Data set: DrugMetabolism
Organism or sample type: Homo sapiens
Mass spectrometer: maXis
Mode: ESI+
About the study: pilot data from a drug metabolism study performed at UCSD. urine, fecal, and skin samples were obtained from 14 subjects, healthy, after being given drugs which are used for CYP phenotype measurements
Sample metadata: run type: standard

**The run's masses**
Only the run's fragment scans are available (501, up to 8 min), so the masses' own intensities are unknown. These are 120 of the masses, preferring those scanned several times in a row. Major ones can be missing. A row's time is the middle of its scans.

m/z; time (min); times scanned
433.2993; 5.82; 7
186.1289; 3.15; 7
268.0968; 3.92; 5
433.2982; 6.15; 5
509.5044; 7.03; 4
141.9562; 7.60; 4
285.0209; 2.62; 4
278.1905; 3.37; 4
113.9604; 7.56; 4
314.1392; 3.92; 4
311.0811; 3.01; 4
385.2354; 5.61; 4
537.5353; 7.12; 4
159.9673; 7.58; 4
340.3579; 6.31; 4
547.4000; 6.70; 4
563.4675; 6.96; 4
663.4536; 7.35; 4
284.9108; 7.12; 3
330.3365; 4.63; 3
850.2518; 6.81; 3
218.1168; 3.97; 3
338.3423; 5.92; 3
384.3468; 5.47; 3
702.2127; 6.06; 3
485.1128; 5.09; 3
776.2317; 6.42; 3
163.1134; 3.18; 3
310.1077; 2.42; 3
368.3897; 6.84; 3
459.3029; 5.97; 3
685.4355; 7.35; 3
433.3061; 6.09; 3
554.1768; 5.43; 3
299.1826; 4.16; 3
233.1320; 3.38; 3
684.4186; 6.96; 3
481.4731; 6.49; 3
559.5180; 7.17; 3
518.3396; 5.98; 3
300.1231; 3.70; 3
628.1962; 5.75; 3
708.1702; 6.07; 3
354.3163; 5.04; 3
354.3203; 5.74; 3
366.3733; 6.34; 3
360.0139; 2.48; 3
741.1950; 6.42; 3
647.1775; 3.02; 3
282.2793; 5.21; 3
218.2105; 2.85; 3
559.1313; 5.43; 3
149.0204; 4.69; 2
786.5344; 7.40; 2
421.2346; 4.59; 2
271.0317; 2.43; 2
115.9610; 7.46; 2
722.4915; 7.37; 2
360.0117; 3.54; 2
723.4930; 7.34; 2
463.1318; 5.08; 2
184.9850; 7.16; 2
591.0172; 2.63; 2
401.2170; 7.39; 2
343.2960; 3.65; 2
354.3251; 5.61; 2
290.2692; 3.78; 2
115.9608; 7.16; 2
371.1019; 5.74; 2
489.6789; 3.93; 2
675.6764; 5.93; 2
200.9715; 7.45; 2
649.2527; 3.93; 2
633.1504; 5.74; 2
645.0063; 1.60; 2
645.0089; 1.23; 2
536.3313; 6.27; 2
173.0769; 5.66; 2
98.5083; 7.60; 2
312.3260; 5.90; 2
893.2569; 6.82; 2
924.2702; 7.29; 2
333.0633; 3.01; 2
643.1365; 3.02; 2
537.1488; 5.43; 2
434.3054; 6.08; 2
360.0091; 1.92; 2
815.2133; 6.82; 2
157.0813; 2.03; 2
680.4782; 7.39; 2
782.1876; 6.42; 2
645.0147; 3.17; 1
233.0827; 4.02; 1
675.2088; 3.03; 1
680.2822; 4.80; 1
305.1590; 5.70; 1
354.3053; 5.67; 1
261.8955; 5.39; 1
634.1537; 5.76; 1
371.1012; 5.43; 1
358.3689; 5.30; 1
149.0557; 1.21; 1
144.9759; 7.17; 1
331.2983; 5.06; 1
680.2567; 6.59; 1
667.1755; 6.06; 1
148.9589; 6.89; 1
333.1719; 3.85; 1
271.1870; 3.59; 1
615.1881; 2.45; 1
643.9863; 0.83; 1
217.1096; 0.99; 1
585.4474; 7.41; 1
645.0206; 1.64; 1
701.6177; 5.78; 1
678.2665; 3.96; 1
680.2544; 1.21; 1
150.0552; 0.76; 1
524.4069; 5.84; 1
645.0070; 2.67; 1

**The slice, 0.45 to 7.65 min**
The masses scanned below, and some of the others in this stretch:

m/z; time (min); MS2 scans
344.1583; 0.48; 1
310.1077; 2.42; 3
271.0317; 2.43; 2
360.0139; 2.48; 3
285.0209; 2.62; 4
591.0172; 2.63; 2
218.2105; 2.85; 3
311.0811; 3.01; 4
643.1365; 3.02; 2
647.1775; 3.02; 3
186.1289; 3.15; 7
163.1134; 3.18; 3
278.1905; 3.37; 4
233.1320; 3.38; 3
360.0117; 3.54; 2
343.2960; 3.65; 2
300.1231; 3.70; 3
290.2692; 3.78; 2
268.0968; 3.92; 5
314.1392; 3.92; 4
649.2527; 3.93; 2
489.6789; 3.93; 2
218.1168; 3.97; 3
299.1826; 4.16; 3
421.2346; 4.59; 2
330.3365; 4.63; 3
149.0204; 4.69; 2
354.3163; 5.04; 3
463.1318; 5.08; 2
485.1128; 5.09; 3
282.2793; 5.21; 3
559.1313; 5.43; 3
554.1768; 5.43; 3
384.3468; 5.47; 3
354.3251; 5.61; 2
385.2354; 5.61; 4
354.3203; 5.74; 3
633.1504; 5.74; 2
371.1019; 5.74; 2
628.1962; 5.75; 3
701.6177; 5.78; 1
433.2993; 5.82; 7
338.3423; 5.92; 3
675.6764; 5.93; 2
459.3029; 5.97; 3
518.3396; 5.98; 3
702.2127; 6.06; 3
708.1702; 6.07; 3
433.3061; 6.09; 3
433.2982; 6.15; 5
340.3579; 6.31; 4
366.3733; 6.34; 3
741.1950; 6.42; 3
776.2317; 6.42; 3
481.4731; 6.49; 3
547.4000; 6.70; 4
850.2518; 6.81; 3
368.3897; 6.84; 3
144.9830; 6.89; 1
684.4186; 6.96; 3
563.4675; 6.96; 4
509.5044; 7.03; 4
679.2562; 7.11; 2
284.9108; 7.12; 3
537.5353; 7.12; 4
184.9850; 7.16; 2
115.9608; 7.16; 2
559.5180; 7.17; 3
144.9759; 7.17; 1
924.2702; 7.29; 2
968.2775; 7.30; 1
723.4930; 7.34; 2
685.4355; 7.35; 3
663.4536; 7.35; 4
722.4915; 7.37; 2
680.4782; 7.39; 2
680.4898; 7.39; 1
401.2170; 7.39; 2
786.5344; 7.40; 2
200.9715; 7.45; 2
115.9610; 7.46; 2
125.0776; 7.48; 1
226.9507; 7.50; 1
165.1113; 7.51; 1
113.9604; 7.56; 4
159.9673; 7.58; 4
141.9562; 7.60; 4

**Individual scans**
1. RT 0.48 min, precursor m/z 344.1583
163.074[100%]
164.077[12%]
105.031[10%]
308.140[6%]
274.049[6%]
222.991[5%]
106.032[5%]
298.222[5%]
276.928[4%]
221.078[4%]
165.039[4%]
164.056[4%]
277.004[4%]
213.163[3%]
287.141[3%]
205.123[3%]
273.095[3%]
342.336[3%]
[M+H]+ of C20H22O5; a weak lead is Di(propylene glycol) dibenzoate, CC(COCC(C)OC(=O)c1ccccc1)OC(=O)c1ccccc1 or something close to it. What was isolated is the M+1 isotope of that ion.

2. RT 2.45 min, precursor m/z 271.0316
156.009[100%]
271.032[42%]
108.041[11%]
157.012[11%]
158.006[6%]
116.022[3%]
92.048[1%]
[M+H]+ of sulfamethizole (C9H10N4O2S2); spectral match. n1nc(NS(=O)(=O)c2ccc(N)cc2)sc1C. (Benzene and substituted derivatives).
Fragment ions:
271.032: precursor
92.048: C6H6N+

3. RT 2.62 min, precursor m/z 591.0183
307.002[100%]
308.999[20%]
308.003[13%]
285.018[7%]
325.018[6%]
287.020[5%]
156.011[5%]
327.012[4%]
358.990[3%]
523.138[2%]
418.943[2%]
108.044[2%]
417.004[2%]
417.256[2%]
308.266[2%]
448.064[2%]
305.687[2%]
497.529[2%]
Ion formula C20H18Cl2N8NaO4S2+; adduct and structure open. Likely class: Benzene and substituted derivatives.

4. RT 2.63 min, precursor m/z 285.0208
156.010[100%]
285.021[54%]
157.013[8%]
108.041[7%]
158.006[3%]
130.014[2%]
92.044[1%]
C10H9ClN4O2S, seen as [M+H]+; assigned to Sulfachloropyridazine, Nc1ccc(S(=O)(=O)Nc2ccc(Cl)nn2)cc1. Likely class: Benzene and substituted derivatives.
Fragment ions:
285.021: precursor
156.010: C6H6NO2S+
Ranked candidates for C10H9ClN4O2S [M+H]+:
Sulfachloropyridazine, Nc1ccc(S(=O)(=O)Nc2ccc(Cl)nn2)cc1 (0.90)
Sulfaclozine, Nc1ccc(S(=O)(=O)Nc2cncc(Cl)n2)cc1 (0.04)
something else (0.06)

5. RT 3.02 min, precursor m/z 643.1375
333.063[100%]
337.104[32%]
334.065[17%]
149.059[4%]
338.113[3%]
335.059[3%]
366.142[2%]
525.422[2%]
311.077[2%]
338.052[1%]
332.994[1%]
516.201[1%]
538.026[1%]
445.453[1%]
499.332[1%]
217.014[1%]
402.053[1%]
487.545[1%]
Ion formula C24H28N8NaO8S2+; adduct and structure open.

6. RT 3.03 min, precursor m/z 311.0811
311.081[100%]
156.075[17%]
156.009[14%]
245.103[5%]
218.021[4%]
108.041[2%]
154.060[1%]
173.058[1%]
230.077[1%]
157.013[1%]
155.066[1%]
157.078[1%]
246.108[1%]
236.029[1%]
[M+H]+, C12H14N4O4S, COc1cc(NS(=O)(=O)c2ccc(N)cc2)nc(OC)n1, Sulfadimethoxine [level 2]. Compound class: Benzenoids / Benzene and substituted derivatives.
Fragment ions:
311.081: precursor
245.103: C12H13N4O2+
218.021: C6H8N3O4S+
156.075: C6H10N3O2+

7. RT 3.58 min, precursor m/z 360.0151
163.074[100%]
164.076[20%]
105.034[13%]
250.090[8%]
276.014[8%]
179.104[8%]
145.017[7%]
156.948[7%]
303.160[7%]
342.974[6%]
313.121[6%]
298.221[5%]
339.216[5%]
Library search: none. Formula: undetermined.

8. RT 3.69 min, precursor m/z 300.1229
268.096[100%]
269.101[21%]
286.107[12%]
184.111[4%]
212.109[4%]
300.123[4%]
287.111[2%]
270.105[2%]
Ion C17H18NO4+, likely [M+H]+ of C17H17NO4; structure open. Likely class: Coumarins and derivatives.
Fragment ions:
300.123: precursor
286.107: C16H16NO4+
268.096: C16H14NO3+
184.111: C13H14N+
Ranked candidates for C17H17NO4 [M+H]+:
COC(=O)c1cc2cc3c4c(c2oc1=O)CCCN4CCC3 (in silico) (0.20)
something else (0.80)

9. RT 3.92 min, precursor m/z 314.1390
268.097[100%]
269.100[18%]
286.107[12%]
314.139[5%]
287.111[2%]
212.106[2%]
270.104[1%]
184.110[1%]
C18H19NO4, seen as [M+H]+; assigned to Coumarin 314, CCOC(=O)c1cc2cc3c4c(c2oc1=O)CCCN4CCC3. Likely class: Coumarins and derivatives.
Fragment ions:
314.139: precursor
286.107: C16H16NO4+
268.097: C16H14NO3+
Ranked candidates for C18H19NO4 [M+H]+:
Coumarin 314, CCOC(=O)c1cc2cc3c4c(c2oc1=O)CCCN4CCC3 (0.93)
something else (0.07)

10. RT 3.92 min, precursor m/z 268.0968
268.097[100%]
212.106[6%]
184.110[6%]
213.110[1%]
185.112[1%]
Ion formula C16H14NO3+; adduct and structure open. Likely class: Coumarins and derivatives. May be an in-source fragment.
Fragment ions:
268.097: precursor
212.106: C14H14NO+
184.110: C13H14N+

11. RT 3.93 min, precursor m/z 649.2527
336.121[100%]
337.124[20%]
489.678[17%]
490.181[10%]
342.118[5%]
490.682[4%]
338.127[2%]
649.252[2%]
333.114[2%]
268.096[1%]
Comes out with scan 9, and the two masses fit one molecule, C18H19NO4, as [M+H]+ there and [2M+Na]+ here. The ion is then C36H38N2NaO8+.

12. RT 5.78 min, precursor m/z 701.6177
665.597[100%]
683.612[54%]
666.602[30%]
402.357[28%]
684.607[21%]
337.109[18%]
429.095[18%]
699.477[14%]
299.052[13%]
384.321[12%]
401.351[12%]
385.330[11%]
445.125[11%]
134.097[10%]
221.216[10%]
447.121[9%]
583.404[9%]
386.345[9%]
Best ion formula, uncertain: C44H81N2O4+.
Fragment ions:
683.612: C44H79N2O3+
665.597: C44H77N2O2+
402.357: C23H48NO4+
401.351: C26H45N2O+
385.330: C23H45O4+
134.097: C9H12N+
Ranked candidates for C44H80N2O4 [M+H]+:
CCCCCCC(O)CCCCCCCCCCC(=O)NCc1cccc(CNC(=O)CCCCCCCCCCC(O)CCCCCC)c1 (0.21)
1-N,3-N-bis(12-hydroxyoctadecyl)benzene-1,3-dicarboxamide, CCCCCCC(O)CCCCCCCCCCCNC(=O)c1cccc(C(=O)NCCCCCCCCCCCC(O)CCCCCC)c1 (0.03)
something else (0.76)

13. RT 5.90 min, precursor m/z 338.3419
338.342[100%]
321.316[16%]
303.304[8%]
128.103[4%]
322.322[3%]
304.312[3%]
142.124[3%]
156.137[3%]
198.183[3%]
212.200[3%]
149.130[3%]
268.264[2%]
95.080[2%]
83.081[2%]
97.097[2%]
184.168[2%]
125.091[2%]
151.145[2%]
[M+H]+ of FA 22:1 amide, C22H43NO.
Fragment ions:
338.342: precursor
321.316: C22H41O+
303.304: C22H39+
268.264: C17H34NO+
212.200: C13H26NO+
198.183: C12H24NO+
184.168: C11H22NO+
156.137: C9H18NO+
142.124: C8H16NO+

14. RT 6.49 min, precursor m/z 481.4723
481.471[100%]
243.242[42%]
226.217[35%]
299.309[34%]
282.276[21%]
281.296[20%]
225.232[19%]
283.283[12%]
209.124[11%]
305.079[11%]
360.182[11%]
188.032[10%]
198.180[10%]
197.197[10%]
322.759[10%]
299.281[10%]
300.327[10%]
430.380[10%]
Ion formula C30H61N2O2+; adduct and structure open. This scan alone may not settle the call.

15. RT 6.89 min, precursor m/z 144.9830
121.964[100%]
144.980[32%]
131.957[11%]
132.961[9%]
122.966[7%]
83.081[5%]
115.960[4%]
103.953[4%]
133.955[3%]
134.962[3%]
Best ion formula, uncertain: C5H2N2NaS+. This scan alone may not settle the call. Much of the strong signal is not assigned to this ion.

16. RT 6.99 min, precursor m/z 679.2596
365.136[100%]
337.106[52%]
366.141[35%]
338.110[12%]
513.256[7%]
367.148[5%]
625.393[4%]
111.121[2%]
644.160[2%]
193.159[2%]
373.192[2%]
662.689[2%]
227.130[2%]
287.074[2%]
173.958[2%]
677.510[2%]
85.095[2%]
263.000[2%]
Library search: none. Candidate ion formulas, none certain: C33H43O15+ 0.42.

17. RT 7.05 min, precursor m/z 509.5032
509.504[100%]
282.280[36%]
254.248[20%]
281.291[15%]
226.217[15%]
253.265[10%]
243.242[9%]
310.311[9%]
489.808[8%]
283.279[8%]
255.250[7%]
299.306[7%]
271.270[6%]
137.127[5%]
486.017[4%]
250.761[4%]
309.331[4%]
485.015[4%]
Likely N-[2-(tetradecanoylamino)ethyl]hexadecanamide, CCCCCCCCCCCCCCCC(=O)NCCNC(=O)CCCCCCCCCCCCC or a close isomer (C32H64N2O2, [M+H]+). Likely class: Fatty Acyls. This scan alone may not settle the call.
Fragment ions:
509.504: precursor
310.311: C20H40NO+
299.306: C18H39N2O+
282.280: C18H36NO+
271.270: C16H35N2O+
254.248: C16H32NO+
253.265: C16H33N2+
243.242: C14H31N2O+
226.217: C14H28NO+

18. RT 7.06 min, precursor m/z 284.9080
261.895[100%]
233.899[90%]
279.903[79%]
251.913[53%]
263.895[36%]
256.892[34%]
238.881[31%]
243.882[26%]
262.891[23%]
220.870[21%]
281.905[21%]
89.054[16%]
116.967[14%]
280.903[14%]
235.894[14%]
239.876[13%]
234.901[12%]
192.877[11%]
Likely inorganic or metal-containing ion.

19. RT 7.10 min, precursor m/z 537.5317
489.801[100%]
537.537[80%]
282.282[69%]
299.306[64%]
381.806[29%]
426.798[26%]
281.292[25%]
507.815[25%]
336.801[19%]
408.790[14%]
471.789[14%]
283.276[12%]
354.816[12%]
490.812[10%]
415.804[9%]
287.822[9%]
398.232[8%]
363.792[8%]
Best ion formula, uncertain: C34H69N2O2+.

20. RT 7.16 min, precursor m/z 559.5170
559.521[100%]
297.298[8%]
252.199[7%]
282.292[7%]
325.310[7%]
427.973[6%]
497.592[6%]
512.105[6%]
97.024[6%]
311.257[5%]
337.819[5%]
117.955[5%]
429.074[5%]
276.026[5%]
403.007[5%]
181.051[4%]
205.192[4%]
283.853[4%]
Ion formula C34H68N2NaO2+; adduct and structure open. Another ion of the same compound would help confirm this.

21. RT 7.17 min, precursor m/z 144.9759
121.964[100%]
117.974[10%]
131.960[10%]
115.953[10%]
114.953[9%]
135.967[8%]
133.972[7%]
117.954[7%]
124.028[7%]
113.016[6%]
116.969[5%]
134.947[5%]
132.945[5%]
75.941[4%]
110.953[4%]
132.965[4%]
Likely inorganic or metal-containing ion. This scan alone may not settle the call.

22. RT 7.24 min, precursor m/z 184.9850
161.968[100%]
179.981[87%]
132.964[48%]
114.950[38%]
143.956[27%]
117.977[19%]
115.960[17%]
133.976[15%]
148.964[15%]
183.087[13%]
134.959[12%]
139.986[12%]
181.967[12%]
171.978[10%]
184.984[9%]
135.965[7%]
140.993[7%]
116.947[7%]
Likely inorganic or metal-containing ion.

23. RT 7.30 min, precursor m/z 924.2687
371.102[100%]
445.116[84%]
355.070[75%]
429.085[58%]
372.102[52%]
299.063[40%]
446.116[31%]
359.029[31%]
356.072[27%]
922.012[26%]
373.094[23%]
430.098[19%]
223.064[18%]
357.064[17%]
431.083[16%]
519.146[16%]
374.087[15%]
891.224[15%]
Likely siloxane background ion. This scan alone may not settle the call.

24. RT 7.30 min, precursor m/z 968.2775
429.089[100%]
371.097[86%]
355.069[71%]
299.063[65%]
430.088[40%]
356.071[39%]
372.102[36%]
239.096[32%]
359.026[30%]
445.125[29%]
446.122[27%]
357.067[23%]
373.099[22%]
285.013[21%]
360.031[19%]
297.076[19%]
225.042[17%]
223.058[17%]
Likely siloxane background ion.

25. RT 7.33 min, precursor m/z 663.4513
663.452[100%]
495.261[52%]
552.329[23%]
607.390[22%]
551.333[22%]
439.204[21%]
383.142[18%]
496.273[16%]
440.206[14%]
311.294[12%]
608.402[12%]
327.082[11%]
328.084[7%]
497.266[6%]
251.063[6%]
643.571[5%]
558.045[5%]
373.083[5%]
Ion formula C42H64O4P+; adduct and structure open.
Fragment ions:
663.452: precursor
607.390: C38H56O4P+
495.261: C30H40O4P+
439.204: C26H32O4P+
383.142: C22H24O4P+

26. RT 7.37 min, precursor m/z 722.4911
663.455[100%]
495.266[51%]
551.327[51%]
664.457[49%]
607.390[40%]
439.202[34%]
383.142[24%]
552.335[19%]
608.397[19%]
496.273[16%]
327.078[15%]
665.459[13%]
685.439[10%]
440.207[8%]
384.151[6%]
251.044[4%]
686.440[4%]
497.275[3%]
Best ion formula, uncertain: C44H69NO5P+.
Fragment ions:
663.455: C42H64O4P+
607.390: C38H56O4P+
551.327: C34H48O4P+
495.266: C30H40O4P+
439.202: C26H32O4P+
251.044: C12H12O4P+

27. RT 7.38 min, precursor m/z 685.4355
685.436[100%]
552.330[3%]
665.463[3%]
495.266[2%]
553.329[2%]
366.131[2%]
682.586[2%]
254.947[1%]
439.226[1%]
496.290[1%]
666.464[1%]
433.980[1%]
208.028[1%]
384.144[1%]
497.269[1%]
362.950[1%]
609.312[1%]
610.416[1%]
Best ion formula, uncertain: C42H63NaO4P+. Another ion of the same compound would help confirm this.

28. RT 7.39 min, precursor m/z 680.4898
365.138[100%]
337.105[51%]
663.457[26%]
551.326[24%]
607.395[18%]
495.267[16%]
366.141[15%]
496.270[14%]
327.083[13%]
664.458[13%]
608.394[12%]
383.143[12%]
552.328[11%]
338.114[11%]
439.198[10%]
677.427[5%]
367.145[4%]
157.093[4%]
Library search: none. Candidate ion formulas, none certain: C42H66NO6+ 0.16. Losses from the precursor: NH3 to 663.457.

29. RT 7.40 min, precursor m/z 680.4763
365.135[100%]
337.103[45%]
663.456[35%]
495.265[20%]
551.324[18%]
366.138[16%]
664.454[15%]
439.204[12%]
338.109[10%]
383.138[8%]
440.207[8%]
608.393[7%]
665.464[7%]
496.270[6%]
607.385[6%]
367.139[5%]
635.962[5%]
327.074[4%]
Best ion formula, uncertain: C42H67NO4P+.

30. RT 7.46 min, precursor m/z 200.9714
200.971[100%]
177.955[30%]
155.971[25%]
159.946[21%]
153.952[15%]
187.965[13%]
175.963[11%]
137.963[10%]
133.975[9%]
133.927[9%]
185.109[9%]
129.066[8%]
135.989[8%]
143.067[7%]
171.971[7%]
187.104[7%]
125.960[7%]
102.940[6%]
Likely inorganic or metal-containing ion. This scan alone may not settle the call.

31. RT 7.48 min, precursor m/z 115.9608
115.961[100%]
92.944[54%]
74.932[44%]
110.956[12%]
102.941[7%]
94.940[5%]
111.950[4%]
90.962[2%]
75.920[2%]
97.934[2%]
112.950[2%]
Likely inorganic or metal-containing ion.

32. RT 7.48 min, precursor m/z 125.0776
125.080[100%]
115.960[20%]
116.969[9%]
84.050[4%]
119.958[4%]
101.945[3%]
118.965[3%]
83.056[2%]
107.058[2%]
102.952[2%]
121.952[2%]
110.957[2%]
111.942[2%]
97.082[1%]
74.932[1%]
Likely inorganic or metal-containing ion.

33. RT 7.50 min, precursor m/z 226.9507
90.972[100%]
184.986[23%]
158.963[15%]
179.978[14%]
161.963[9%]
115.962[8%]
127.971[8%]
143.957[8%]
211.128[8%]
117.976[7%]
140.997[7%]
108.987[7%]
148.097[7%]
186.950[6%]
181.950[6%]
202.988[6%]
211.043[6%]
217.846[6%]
Likely salt cluster ion. This scan alone may not settle the call.

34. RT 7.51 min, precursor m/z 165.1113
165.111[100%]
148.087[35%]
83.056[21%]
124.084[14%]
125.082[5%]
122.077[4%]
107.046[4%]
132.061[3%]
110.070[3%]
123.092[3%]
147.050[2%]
Best ion formula, uncertain: C6H14N4Na+. This spectrum alone may not be enough to confirm it.

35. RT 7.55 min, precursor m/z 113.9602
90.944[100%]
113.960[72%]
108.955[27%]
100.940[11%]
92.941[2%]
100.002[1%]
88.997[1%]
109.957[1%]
Likely inorganic or metal-containing ion.

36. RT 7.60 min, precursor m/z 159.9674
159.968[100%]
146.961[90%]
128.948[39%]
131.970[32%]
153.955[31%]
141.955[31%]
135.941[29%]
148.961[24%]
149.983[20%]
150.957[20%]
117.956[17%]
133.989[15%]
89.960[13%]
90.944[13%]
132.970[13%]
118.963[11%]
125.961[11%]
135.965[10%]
Likely inorganic or metal-containing ion. This scan alone may not settle the call.

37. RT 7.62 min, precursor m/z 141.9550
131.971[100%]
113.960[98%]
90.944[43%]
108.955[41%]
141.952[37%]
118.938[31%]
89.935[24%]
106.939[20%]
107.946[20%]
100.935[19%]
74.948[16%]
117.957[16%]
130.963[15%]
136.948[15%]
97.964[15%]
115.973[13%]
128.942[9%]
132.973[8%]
Likely inorganic or metal-containing ion.

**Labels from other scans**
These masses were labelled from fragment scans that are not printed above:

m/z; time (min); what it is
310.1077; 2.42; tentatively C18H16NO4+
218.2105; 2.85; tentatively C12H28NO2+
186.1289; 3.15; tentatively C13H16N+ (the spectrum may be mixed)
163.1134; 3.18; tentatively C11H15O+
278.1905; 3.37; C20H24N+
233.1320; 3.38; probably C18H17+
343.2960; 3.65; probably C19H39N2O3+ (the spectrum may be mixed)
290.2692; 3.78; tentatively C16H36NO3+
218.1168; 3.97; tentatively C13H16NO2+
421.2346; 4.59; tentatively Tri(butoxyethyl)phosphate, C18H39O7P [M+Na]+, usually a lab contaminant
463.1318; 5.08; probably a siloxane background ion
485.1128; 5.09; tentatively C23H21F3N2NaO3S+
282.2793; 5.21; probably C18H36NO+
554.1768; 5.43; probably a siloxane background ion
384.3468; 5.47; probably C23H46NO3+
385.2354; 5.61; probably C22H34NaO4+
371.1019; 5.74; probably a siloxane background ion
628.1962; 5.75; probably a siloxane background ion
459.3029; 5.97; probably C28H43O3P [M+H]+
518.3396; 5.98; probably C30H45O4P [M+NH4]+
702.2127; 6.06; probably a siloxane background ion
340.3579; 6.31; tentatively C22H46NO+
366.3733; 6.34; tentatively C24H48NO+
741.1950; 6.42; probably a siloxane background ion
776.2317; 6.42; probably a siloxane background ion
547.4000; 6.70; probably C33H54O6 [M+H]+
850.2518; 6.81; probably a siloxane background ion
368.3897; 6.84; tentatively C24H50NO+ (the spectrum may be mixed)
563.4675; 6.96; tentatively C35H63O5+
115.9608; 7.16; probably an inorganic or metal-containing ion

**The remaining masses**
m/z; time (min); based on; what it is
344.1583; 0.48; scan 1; perhaps an isotope peak of C20H23O5+
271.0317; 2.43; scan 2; putatively sulfamethizole, C9H10N4O2S2 [M+H]+, often an added standard
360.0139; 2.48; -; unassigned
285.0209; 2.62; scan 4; Sulfachloropyridazine, C10H9ClN4O2S [M+H]+, often an added standard
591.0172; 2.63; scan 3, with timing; probably [2M+Na]+ of the molecule that gives 285.0209 (Sulfachloropyridazine), often an added standard
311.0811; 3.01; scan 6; putatively Sulfadimethoxine, C12H14N4O4S [M+H]+, often an added standard
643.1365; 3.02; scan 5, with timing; probably [2M+Na]+ of the molecule that gives 311.0811 (putatively Sulfadimethoxine), often an added standard
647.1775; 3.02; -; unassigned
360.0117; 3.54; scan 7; unassigned
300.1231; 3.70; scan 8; probably C17H17NO4 [M+H]+
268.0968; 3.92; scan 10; C16H14NO3+
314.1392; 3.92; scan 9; Coumarin 314, C18H19NO4 [M+H]+, usually a lab contaminant
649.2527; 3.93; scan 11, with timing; probably [2M+Na]+ of the molecule that gives 314.1392 (Coumarin 314), usually a lab contaminant
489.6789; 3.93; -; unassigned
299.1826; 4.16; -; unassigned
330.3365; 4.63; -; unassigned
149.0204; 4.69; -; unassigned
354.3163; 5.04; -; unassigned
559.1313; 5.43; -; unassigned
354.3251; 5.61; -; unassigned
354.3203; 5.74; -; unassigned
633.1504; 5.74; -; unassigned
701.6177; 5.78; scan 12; tentatively C44H81N2O4+
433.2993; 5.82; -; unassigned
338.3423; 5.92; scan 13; FA 22:1 amide, C22H43NO [M+H]+, usually a lab contaminant
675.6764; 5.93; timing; probably [2M+H]+ of the molecule that gives 338.3423 (FA 22:1 amide), usually a lab contaminant
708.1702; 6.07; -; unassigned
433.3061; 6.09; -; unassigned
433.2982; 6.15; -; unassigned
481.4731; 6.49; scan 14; probably C30H61N2O2+
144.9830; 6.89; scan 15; tentatively C5H2N2NaS+ (the spectrum may be mixed)
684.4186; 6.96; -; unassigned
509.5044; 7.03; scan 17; likely N-[2-(tetradecanoylamino)ethyl]hexadecanamide or an isomer, C32H64N2O2 [M+H]+, usually a lab contaminant
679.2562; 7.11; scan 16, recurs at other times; unassigned (perhaps background, or a peak's tail)
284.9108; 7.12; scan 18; probably an inorganic or metal-containing ion
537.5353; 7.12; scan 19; tentatively C34H69N2O2+
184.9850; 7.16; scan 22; probably an inorganic or metal-containing ion
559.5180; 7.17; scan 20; probably C34H68N2NaO2+
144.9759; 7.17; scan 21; probably an inorganic or metal-containing ion
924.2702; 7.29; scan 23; probably a siloxane background ion
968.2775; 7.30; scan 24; probably a siloxane background ion
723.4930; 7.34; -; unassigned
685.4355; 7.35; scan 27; tentatively C42H63NaO4P+
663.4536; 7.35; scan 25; C42H64O4P+
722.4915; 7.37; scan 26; tentatively C44H69NO5P+
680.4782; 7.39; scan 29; tentatively C42H67NO4P+
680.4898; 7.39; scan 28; unassigned
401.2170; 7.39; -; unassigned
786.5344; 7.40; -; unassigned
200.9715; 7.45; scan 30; probably an inorganic or metal-containing ion
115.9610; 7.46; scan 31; probably an inorganic or metal-containing ion
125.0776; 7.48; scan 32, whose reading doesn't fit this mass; unassigned
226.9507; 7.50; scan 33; probably a salt cluster ion
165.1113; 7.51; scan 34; tentatively C6H14N4Na+
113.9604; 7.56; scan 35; probably an inorganic or metal-containing ion
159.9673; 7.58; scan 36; probably an inorganic or metal-containing ion
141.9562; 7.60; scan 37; probably an inorganic or metal-containing ion

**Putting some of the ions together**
- At 2.62 min, 2 masses probably come from one molecule, Sulfachloropyridazine (C10H9ClN4O2S), often an added standard: 285.0209 [M+H]+ and 591.0172 [2M+Na]+.
- At 3.01 min, 2 masses probably come from one molecule, putatively Sulfadimethoxine (C12H14N4O4S), often an added standard: 311.0811 [M+H]+ and 643.1365 [2M+Na]+.
- At 3.92 min, 2 masses probably come from one molecule, Coumarin 314 (C18H19NO4), usually a lab contaminant: 314.1392 [M+H]+ and 649.2527 [2M+Na]+.
- At 5.92 min, 2 masses probably come from one molecule, FA 22:1 amide (C22H43NO), usually a lab contaminant: 338.3423 [M+H]+ and 675.6764 [2M+H]+.